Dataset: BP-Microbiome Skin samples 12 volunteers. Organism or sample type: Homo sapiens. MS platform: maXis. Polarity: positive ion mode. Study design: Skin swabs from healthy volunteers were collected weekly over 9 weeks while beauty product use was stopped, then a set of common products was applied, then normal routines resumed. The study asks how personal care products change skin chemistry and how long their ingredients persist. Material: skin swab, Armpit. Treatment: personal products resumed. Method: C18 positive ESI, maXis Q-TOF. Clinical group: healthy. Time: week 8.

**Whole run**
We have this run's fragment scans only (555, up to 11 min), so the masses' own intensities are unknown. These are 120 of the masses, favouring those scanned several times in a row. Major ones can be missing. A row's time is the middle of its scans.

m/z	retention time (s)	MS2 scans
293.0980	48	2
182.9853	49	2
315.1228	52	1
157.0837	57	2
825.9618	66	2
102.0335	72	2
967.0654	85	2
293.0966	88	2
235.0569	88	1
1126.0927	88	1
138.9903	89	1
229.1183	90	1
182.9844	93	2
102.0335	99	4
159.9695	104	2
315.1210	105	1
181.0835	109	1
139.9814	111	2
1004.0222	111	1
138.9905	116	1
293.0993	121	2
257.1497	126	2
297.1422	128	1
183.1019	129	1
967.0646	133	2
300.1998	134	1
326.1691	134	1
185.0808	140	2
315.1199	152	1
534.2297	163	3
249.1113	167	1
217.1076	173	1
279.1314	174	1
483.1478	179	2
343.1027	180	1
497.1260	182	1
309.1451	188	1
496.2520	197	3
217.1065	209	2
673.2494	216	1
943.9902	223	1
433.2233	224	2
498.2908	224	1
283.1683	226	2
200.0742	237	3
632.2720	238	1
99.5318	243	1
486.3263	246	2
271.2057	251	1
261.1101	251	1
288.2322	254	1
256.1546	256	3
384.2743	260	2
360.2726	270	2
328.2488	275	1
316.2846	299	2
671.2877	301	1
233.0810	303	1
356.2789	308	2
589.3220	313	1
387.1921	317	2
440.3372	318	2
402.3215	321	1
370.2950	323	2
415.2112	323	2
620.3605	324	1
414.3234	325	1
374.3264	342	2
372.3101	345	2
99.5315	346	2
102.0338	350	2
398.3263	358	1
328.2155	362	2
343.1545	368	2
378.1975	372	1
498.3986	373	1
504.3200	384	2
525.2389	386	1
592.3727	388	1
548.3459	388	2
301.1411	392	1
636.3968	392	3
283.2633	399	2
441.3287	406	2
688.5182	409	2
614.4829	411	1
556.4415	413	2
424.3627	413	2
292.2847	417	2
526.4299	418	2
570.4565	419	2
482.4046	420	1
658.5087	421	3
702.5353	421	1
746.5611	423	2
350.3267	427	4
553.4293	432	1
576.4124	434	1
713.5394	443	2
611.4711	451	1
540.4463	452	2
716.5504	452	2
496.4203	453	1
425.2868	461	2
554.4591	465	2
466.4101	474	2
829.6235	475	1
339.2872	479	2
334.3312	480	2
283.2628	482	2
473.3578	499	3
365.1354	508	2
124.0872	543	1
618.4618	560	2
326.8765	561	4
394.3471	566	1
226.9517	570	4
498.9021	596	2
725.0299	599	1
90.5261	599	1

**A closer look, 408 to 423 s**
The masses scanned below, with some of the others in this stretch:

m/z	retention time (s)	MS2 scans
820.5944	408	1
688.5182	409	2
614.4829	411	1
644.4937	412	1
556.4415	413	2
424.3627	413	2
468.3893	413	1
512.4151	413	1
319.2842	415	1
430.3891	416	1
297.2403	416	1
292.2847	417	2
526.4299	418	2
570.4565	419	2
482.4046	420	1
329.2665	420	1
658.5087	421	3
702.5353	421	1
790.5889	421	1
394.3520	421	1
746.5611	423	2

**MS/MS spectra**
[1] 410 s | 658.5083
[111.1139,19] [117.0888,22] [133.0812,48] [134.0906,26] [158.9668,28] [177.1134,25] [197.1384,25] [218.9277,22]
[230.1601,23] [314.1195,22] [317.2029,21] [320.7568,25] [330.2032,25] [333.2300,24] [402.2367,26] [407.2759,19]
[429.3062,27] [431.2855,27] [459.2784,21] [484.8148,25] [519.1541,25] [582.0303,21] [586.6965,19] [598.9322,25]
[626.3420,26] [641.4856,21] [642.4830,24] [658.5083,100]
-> Tentative composition C33H72NO11+. A better scan would help confirm this. Much of the strong signal is not assigned to this ion.

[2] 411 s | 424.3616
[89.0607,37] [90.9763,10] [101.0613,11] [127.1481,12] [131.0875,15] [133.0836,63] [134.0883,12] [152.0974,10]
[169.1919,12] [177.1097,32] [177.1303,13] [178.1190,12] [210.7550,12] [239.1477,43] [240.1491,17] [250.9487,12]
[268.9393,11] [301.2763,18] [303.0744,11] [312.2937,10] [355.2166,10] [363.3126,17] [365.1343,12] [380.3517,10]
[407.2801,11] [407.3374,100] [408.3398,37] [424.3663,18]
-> Likely Laureth-5, CCCCCCCCCCCCOCCOCCOCCOCCOCCO or a close isomer (C22H46O6, [M+NH4]+). Much of the strong signal is not assigned to this ion.

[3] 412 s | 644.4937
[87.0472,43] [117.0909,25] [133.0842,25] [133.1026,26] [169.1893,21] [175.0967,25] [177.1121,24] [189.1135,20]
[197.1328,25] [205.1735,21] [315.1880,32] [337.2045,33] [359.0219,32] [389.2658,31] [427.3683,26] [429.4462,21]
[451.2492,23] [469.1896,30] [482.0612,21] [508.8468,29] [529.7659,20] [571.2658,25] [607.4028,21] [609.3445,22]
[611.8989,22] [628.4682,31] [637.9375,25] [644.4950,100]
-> Tentative composition C32H70NO11+. A better scan would help confirm this. Much of the strong signal is not assigned to this ion.

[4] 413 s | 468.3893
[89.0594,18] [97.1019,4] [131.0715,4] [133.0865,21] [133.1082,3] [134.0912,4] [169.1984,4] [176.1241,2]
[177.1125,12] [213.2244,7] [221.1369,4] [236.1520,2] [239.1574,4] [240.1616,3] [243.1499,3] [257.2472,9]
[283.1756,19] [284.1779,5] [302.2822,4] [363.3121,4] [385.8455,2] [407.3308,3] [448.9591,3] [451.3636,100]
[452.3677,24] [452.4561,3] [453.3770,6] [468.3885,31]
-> [M+NH4]+ of C24H50O7; a weak lead is Hexaethylene glycol monododecyl ether, CCCCCCCCCCCCOCCOCCOCCOCCOCCOCCO or something close to it.
Peak formulas, by exact mass: m/z 468.3885 precursor; m/z 451.3636 C24H51O7+ (NH3 lost); m/z 283.1756 C12H27O7+ (C12H27N lost); m/z 257.2472 C16H33O2+; m/z 131.0715 C6H11O3+; m/z 97.1019 C7H13+

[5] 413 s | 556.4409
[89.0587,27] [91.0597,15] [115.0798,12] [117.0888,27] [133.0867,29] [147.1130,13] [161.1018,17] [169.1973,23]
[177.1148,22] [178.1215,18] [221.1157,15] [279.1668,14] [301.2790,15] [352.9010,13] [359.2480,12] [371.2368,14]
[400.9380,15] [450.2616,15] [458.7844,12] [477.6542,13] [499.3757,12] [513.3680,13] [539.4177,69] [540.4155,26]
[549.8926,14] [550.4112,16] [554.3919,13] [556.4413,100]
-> Tentative composition C28H62NO9+.

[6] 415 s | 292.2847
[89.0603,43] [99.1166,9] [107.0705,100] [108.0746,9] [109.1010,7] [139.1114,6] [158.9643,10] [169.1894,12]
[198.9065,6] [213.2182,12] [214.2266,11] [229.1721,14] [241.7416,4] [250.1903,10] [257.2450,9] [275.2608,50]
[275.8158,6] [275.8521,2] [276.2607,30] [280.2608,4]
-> Ion C16H38NO3+, likely [M+NH4]+ of C16H34O3; structure open.

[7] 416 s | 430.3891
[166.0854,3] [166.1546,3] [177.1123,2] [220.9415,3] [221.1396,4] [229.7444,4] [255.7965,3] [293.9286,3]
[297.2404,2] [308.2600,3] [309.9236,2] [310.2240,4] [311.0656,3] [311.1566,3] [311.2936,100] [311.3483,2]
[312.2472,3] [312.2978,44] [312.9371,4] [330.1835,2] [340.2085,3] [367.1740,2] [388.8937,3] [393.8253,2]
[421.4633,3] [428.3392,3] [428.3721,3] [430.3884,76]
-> Tentative composition C25H52NO4+.
Peak formulas, by exact mass: m/z 430.3884 precursor; m/z 311.2936 C20H39O2+ (C5H13NO2 lost)

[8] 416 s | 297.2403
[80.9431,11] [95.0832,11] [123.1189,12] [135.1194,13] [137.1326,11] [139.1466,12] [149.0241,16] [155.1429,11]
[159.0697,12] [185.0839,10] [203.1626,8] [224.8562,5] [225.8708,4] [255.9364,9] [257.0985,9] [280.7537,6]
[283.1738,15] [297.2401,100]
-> Comes out with scan 6, and together they fit one molecule, C16H34O3, as [M+NH4]+ there and [M+Na]+ here. Without that clue: Tentative composition C18H33O3+. A better scan would help confirm this.

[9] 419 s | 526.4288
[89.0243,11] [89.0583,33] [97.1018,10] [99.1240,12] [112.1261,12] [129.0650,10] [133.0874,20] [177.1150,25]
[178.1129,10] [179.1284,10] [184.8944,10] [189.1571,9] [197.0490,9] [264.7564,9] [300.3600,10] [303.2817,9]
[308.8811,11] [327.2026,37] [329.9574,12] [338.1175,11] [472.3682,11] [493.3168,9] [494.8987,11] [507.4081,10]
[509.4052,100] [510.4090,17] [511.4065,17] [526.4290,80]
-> Tentative composition C27H60NO8+. A better scan would help confirm this.
Peak formulas, by exact mass: m/z 526.4290 precursor; m/z 509.4052 C27H57O8+ (NH3 lost); m/z 327.2026 C14H31O8+ (C13H29N lost); m/z 179.1284 C8H19O4+; m/z 97.1018 C7H13+; m/z 89.0243 C3H5O3+

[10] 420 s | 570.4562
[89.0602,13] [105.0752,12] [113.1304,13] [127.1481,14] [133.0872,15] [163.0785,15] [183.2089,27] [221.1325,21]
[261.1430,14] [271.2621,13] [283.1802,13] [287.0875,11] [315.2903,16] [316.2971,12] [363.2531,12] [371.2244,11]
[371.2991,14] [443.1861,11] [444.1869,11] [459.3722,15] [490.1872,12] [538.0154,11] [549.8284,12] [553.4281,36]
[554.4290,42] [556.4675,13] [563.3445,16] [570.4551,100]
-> Tentative composition C29H64NO9+. A better scan would help confirm this.

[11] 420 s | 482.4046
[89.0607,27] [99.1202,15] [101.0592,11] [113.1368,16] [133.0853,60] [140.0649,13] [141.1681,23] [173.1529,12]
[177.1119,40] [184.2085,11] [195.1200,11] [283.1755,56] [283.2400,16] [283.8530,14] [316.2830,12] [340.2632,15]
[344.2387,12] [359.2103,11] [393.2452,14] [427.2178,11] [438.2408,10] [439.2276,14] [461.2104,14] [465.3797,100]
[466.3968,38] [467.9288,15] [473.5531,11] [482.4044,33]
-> The ion is C25H56NO7+. A better scan would help confirm this.

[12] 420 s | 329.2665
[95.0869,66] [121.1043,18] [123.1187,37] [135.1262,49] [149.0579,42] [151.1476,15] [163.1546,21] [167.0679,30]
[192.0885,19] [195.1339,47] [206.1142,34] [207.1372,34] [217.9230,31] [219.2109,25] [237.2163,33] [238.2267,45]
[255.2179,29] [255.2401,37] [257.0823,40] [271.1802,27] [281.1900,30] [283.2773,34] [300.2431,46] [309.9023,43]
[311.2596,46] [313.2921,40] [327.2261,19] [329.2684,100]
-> The ion is C19H37O4+. A better scan would help confirm this. Much of the strong signal is not assigned to this ion.

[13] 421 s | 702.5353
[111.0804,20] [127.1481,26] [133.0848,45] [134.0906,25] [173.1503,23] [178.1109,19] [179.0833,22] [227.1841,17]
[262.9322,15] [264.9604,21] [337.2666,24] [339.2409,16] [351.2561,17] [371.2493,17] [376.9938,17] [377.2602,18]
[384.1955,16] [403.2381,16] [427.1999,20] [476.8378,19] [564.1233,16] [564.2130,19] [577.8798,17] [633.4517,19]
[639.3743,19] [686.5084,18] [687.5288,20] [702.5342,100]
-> Tentative composition C35H76NO12+. A better scan would help confirm this. Much of the strong signal is not assigned to this ion.

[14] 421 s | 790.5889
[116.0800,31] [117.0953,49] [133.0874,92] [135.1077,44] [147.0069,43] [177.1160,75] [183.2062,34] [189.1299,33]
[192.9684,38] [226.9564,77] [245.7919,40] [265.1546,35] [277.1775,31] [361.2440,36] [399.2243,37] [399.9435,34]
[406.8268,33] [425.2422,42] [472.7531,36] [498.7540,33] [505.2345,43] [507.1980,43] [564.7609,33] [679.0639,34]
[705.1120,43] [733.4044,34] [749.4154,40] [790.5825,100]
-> Tentative composition C39H84NO14+. The call may need more than this one scan. Much of the strong signal is not assigned to this ion.

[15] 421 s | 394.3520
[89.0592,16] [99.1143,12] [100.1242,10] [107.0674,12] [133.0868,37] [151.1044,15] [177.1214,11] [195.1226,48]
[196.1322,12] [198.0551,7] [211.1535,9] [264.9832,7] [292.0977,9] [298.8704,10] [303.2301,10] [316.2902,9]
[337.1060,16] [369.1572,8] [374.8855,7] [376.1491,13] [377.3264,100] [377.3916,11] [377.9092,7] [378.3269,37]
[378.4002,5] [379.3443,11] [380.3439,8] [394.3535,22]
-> Ion C21H48NO5+, likely [M+NH4]+ of C21H44O5; structure open. A better scan would help confirm this.
Candidates for C21H44O5 [M+NH4]+, with the chance of each: 2-[2-[2-(2-tridecoxyethoxy)ethoxy]ethoxy]ethanol, CCCCCCCCCCCCCOCCOCCOCCOCCO, p=0.21; 2-[2-[2-[2-(11-methyldodecoxy)ethoxy]ethoxy]ethoxy]ethanol, CC(C)CCCCCCCCCCOCCOCCOCCOCCO, p=0.09; CCCCCCCCCC(C)CCOCCOCCOCCOCCO (in silico), p=0.03; not listed, p=0.67
Peak formulas, by exact mass: m/z 394.3535 precursor; m/z 377.3264 C21H45O5+ (NH3 lost); m/z 195.1226 C8H19O5+ (C13H29N lost)

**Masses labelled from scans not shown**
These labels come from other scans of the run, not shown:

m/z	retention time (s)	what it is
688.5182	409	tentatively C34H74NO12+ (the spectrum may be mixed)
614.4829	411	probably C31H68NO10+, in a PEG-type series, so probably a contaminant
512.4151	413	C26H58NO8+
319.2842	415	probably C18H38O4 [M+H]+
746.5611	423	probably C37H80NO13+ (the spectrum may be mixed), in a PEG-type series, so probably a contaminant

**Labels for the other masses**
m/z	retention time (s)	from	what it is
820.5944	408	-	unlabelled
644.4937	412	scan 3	tentatively C32H70NO11+ (the spectrum may be mixed)
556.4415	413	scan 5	tentatively C28H62NO9+
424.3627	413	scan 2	likely Laureth-5 or an isomer, C22H46O6 [M+NH4]+ (the spectrum may be mixed), usually a lab contaminant
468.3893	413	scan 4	tentatively Hexaethylene glycol monododecyl ether or an isomer, C24H50O7 [M+NH4]+, usually a lab contaminant
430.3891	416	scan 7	tentatively C25H52NO4+
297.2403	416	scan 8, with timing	tentatively C18H33O3+, though it may just be [M+Na]+ of the molecule that gives 292.2847 (C16H34O3)
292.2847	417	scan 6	probably C16H34O3 [M+NH4]+
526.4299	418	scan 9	tentatively C27H60NO8+, in a PEG-type series, so probably a contaminant
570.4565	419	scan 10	tentatively C29H64NO9+, in a PEG-type series, so probably a contaminant
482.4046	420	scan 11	probably C25H56NO7+, in a PEG-type series, so probably a contaminant
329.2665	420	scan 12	probably C19H37O4+ (the spectrum may be mixed)
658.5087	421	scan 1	tentatively C33H72NO11+ (the spectrum may be mixed), in a PEG-type series, so probably a contaminant
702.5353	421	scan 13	tentatively C35H76NO12+ (the spectrum may be mixed), in a PEG-type series, so probably a contaminant
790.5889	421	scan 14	tentatively C39H84NO14+ (the spectrum may be mixed), in a PEG-type series, so probably a contaminant
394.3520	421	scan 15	probably C21H44O5 [M+NH4]+